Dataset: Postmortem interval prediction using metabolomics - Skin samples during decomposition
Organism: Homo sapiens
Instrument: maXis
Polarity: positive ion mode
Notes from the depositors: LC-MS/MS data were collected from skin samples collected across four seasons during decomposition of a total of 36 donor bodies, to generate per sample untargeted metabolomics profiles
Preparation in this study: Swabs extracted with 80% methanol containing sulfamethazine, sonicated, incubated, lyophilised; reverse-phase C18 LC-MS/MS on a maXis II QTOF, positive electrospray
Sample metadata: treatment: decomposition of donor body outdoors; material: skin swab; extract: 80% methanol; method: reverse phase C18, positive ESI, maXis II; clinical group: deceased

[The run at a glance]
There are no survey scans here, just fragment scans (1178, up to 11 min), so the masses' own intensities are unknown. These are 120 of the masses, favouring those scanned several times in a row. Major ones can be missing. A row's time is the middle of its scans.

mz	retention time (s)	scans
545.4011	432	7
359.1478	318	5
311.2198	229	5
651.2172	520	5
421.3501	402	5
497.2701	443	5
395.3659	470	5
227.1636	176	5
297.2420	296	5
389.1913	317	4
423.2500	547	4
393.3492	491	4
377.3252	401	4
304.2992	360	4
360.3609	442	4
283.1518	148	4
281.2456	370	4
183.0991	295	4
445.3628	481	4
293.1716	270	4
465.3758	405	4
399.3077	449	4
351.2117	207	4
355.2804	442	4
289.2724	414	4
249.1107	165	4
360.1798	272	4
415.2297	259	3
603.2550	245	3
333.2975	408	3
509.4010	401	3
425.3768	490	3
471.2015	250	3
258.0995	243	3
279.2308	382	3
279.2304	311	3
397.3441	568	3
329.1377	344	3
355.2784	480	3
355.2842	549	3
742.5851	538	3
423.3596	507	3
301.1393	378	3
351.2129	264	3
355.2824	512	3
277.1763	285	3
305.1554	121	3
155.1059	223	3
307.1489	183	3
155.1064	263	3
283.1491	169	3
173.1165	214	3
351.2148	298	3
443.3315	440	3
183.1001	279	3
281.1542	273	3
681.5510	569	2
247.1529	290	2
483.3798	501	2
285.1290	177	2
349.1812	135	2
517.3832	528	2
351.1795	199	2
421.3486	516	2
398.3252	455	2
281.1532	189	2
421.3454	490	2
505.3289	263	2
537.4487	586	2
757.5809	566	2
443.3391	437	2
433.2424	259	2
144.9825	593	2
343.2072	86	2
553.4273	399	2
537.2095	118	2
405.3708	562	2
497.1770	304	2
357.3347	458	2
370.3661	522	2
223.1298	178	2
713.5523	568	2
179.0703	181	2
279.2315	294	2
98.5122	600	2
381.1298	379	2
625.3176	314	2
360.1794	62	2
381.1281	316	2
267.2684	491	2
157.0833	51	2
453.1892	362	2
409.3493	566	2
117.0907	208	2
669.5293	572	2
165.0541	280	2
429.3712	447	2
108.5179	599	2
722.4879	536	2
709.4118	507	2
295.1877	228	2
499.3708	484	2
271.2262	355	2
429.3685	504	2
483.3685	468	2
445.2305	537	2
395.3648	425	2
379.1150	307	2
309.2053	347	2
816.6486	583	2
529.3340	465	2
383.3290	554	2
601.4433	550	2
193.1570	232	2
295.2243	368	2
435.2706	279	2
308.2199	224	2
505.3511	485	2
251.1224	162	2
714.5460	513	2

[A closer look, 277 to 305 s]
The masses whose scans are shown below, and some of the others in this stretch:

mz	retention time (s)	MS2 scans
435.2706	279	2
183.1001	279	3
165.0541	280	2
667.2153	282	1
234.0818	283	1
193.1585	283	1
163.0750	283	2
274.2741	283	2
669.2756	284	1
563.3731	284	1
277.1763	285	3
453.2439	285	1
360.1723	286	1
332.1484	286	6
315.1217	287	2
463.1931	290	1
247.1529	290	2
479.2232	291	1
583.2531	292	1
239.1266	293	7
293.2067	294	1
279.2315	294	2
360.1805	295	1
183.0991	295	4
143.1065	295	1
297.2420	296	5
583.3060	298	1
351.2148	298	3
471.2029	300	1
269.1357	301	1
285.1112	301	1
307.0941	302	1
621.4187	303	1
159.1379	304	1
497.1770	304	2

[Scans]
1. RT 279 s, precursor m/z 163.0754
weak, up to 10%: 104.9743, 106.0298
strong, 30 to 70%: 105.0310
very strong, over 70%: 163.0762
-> Best ion formula, uncertain: C10H11O2+.

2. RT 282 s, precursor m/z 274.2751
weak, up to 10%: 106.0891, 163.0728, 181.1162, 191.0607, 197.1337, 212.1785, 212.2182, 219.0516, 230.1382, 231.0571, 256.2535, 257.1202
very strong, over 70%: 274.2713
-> Ion formula C16H36NO2+; adduct and structure open. A better scan would help confirm this.

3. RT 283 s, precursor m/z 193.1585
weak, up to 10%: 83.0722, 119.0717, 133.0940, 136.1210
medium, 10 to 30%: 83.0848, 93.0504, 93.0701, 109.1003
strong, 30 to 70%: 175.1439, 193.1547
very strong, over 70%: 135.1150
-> Ion formula C13H21O+; adduct and structure open. A better scan would help confirm this.

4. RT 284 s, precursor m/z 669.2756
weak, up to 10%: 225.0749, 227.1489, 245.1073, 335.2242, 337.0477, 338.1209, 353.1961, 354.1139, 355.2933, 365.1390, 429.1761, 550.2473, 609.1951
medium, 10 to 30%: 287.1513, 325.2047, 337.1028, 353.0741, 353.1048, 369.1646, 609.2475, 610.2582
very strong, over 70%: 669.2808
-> Ranked ion formulas (unconfirmed): C36H40F3N2O7+, score 0.76. Top candidate: [M+H]+ of C36H39F3N2O7.

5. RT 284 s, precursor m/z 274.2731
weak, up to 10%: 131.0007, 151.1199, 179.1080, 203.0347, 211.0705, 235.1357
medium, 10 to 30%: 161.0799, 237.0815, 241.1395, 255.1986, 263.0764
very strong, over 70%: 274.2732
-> Best ion formula, uncertain: C16H36NO2+. A better scan would help confirm this.

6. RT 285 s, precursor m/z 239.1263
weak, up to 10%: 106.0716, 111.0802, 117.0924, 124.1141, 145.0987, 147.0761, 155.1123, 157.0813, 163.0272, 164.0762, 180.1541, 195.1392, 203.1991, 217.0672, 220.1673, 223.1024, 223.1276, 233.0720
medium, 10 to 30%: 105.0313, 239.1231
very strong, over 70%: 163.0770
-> Ion C13H19O4+, likely [M+H]+ of C13H18O4; structure open. Likely class: Benzene and substituted derivatives. A better scan would help confirm this.
Peak formulas, by exact mass: 163.0770: C10H11O2+ | 117.0924: C6H13O2+ | 111.0802: C7H11O+
Ranked candidates for C13H18O4 [M+H]+: 1-(2-hydroxypropoxy)propan-2-yl benzoate, CC(O)COCC(C)OC(=O)c1ccccc1, p=17% | 1-(1-hydroxypropan-2-yloxy)propan-2-yl benzoate, CC(CO)OCC(C)OC(=O)c1ccccc1, p=8% | 2-(2-hydroxypropoxy)propyl benzoate, CC(O)COC(C)COC(=O)c1ccccc1, p=8% | 3-(3-hydroxypropoxy)propyl benzoate, O=C(OCCCOCCCO)c1ccccc1, p=5% | 2-(1-hydroxypropan-2-yloxy)propyl benzoate, CC(CO)OC(C)COC(=O)c1ccccc1, p=4% | other, p=58%

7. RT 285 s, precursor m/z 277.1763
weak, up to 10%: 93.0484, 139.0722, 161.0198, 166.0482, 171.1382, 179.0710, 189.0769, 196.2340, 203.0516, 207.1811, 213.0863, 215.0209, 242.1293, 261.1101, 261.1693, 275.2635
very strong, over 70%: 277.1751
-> Best ion formula, uncertain: C15H26NaO3+. A better scan would help confirm this.

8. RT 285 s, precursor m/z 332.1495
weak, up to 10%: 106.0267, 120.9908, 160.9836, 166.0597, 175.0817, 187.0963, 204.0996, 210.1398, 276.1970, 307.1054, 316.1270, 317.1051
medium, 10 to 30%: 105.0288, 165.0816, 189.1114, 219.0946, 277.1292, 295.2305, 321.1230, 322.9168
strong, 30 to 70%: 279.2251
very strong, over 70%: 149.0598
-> Best ion formula, uncertain: C18H22NO5+.
Peak formulas, by exact mass: 189.1114: C9H17O4+ | 187.0963: C9H15O4+ | 149.0598: C9H9O2+
Ranked candidates for C18H18O5 [M+NH4]+: Diethylene glycol dibenzoate, O=C(OCCOCCOC(=O)c1ccccc1)c1ccccc1, p=20% | other, p=80%

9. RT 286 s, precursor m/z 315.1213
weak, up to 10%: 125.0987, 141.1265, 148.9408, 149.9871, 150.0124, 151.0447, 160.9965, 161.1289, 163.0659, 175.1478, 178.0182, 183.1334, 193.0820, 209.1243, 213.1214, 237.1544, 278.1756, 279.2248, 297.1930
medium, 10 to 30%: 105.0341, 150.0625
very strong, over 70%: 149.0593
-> [M+H]+ of C18H18O5, probably Diethylene glycol dibenzoate, O=C(OCCOCCOC(=O)c1ccccc1)c1ccccc1. A better scan would help confirm this.
Peak formulas, by exact mass: 149.0593: C9H9O2+ | 105.0341: C7H5O+ benzoyl
Ranked candidates for C18H18O5 [M+H]+: Diethylene glycol dibenzoate, O=C(OCCOCCOC(=O)c1ccccc1)c1ccccc1, p=86% | other, p=14%

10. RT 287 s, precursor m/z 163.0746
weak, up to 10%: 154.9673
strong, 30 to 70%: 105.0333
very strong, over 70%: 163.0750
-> Ion C10H11O2+, likely [M+H]+ of C10H10O2; structure open. A better scan would help confirm this.
Peak formulas, by exact mass: 163.0750: precursor | 105.0333: C7H5O+
Ranked candidates for C10H10O2 [M+H]+: Benzoylacetone, CC(=O)CC(=O)c1ccccc1, p=16% | [6-(2-methoxyethenyl)cyclohexa-2,4-dien-1-ylidene]methanone, COC=CC1C=CC=CC1=C=O, p=5% | Allyl benzoate, C=CCOC(=O)c1ccccc1, p=4% | other, p=75%

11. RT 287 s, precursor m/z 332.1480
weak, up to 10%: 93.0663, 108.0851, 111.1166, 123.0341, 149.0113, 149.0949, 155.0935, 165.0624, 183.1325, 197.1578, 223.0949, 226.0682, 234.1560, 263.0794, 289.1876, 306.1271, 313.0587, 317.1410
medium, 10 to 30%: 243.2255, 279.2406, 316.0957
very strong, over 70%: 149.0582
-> Ion C18H22NO5+, likely [M+NH4]+ of C18H18O5; structure open. A better scan would help confirm this.
Peak formulas, by exact mass: 223.0949: C12H15O4+ | 149.0949: C10H13O+ | 149.0582: C9H9O2+ | 111.1166: C8H15+
Ranked candidates for C18H18O5 [M+NH4]+: Diethylene glycol dibenzoate, O=C(OCCOCCOC(=O)c1ccccc1)c1ccccc1, p=32% | other, p=68%

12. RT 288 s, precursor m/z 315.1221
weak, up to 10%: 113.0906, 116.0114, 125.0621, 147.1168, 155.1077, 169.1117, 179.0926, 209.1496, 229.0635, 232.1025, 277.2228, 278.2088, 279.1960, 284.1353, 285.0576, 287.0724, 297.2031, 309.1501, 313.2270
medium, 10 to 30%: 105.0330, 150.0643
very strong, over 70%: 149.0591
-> [M+H]+ of C18H18O5, probably Diethylene glycol dibenzoate, O=C(OCCOCCOC(=O)c1ccccc1)c1ccccc1. A better scan would help confirm this.
Peak formulas, by exact mass: 149.0591: C9H9O2+ | 105.0330: C7H5O+ benzoyl
Ranked candidates for C18H18O5 [M+H]+: Diethylene glycol dibenzoate, O=C(OCCOCCOC(=O)c1ccccc1)c1ccccc1, p=87% | other, p=13%

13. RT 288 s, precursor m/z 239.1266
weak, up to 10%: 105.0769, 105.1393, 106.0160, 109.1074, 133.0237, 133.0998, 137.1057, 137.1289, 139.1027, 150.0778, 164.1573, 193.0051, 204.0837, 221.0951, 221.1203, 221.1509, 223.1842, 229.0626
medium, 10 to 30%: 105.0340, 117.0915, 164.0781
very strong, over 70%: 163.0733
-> Ion formula C13H19O4+; adduct and structure open. A better scan would help confirm this. Much of the strong signal is not assigned to this ion.

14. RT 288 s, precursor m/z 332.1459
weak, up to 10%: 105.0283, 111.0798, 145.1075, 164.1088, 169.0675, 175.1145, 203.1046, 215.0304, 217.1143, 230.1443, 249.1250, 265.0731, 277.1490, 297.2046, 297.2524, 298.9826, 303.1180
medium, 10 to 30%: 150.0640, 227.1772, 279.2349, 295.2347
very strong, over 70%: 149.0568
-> Best ion formula, uncertain: C18H22NO5+. A better scan would help confirm this. Much of the strong signal is not assigned to this ion.

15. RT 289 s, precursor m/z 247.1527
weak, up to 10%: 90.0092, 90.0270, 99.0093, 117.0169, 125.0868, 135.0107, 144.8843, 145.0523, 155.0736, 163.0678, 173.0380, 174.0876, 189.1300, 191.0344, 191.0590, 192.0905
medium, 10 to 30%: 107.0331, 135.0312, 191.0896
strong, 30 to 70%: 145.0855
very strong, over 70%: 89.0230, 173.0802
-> [M+H]+ of C12H22O5, probably dibutyl (s)-malate, CCCCOC(=O)CC(O)C(=O)OCCCC.
Peak formulas, by exact mass: 191.0896: C8H15O5+ | 173.0802: C8H13O4+ | 145.0855: C7H13O3+ | 117.0169: C4H5O4+ | 107.0331: C3H7O4+ | 99.0093: C4H3O3+ | 89.0230: C3H5O3+
Ranked candidates for C12H22O5 [M+H]+: dibutyl (s)-malate, CCCCOC(=O)CC(O)C(=O)OCCCC, p=73% | other, p=27%

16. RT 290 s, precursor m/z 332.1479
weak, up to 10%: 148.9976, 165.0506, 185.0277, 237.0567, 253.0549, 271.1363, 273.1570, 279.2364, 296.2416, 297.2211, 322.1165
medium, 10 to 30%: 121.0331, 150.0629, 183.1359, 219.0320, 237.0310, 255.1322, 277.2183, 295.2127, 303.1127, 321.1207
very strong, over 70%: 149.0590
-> Best ion formula, uncertain: C18H22NO5+. A better scan would help confirm this.

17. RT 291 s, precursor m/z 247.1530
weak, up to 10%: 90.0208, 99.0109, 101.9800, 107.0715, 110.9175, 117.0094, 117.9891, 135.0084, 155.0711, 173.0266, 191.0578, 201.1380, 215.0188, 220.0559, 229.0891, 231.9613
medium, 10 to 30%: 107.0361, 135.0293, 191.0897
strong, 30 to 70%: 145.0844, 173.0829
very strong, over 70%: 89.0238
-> [M+H]+ of C12H22O5, probably dibutyl (s)-malate, CCCCOC(=O)CC(O)C(=O)OCCCC.
Peak formulas, by exact mass: 191.0897: C8H15O5+ | 145.0844: C7H13O3+ | 135.0293: C4H7O5+ | 89.0238: C3H5O3+
Ranked candidates for C12H22O5 [M+H]+: dibutyl (s)-malate, CCCCOC(=O)CC(O)C(=O)OCCCC, p=73% | other, p=27%

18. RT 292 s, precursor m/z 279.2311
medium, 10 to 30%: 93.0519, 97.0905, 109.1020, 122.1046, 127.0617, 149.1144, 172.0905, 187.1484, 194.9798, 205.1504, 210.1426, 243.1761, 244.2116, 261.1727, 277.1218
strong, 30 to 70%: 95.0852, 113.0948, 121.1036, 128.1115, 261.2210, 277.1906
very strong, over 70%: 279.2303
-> Best ion formula, uncertain: C18H31O2+. Much of the strong signal is not assigned to this ion.

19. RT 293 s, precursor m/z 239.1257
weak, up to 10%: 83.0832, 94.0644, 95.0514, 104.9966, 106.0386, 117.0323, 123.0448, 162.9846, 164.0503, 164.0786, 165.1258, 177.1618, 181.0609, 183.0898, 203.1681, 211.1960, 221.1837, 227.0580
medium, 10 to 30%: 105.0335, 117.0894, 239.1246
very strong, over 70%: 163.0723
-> Ion formula C13H19O4+; adduct and structure open. A better scan would help confirm this. Much of the strong signal is not assigned to this ion.

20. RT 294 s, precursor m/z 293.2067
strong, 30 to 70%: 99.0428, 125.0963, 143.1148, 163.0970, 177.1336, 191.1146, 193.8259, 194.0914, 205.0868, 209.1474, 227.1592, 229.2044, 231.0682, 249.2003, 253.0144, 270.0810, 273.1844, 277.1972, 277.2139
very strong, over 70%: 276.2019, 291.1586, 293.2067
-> Best ion formula, uncertain: C18H29O3+. A better scan would help confirm this. Much of the strong signal is not assigned to this ion.

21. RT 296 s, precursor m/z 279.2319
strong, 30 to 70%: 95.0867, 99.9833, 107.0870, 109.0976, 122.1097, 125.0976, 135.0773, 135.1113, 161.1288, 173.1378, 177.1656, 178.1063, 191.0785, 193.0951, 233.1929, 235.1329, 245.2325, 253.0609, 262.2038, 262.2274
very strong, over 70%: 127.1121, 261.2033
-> Best ion formula, uncertain: C18H31O2+.

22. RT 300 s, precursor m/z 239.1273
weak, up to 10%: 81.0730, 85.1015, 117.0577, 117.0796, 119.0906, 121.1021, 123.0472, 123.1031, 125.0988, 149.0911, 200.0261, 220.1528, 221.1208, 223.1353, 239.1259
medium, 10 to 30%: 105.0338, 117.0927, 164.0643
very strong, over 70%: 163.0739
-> Ion C13H19O4+, likely [M+H]+ of C13H18O4; structure open. Likely class: Benzene and substituted derivatives. A better scan would help confirm this.
Peak formulas, by exact mass: 239.1259: precursor | 163.0739: C10H11O2+ | 121.1021: C9H13+ | 117.0927: C6H13O2+ | 105.0338: C7H5O+

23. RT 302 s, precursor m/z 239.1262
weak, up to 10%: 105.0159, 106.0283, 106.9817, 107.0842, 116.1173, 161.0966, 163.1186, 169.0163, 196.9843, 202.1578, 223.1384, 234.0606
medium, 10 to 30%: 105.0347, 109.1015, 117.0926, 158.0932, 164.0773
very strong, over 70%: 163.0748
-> Ion C13H19O4+, likely [M+H]+ of C13H18O4; structure open. Likely class: Benzene and substituted derivatives.
Peak formulas, by exact mass: 163.0748: C10H11O2+ | 161.0966: C11H13O+ | 117.0926: C6H13O2+ | 109.1015: C8H13+ | 105.0347: C7H5O+

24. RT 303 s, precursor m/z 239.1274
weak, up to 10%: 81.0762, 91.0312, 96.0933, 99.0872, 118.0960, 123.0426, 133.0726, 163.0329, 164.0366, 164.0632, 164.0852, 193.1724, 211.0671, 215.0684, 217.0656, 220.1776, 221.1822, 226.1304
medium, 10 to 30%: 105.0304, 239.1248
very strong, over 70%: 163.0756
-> Ion C13H19O4+, likely [M+H]+ of C13H18O4; structure open. Likely class: Benzene and substituted derivatives. A better scan would help confirm this.
Peak formulas, by exact mass: 163.0756: C10H11O2+ | 123.0426: C7H7O2+

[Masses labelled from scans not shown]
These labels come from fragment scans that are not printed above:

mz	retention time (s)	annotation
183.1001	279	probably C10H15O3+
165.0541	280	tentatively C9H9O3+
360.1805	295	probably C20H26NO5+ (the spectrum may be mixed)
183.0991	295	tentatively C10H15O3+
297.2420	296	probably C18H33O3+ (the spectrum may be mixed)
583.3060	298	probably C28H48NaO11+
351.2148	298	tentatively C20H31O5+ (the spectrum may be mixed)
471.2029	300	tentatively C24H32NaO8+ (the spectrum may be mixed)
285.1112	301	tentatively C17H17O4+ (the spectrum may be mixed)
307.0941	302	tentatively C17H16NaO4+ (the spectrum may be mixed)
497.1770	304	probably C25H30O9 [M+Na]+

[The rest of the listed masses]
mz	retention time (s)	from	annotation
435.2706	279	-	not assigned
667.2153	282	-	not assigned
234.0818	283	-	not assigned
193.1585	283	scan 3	probably C13H21O+
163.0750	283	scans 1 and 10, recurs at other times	probably C10H10O2 [M+H]+ (perhaps background, or a peak's tail)
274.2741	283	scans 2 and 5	probably C16H36NO2+
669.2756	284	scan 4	not assigned
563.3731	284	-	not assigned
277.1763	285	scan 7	tentatively C15H26NaO3+
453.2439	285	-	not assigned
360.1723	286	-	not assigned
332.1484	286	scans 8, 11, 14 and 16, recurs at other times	probably C18H18O5 [M+NH4]+ (perhaps background, or a peak's tail)
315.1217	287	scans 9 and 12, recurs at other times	likely Diethylene glycol dibenzoate, C18H18O5 [M+H]+, usually a lab contaminant (perhaps background, or a peak's tail)
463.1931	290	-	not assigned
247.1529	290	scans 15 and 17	likely dibutyl (s)-malate, C12H22O5 [M+H]+, usually a lab contaminant
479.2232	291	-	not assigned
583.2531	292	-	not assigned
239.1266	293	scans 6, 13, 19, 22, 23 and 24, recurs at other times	probably C13H18O4 [M+H]+ (perhaps background, or a peak's tail)
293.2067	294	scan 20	tentatively C18H29O3+ (the spectrum may be mixed)
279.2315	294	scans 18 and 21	tentatively C18H31O2+ (the spectrum may be mixed)
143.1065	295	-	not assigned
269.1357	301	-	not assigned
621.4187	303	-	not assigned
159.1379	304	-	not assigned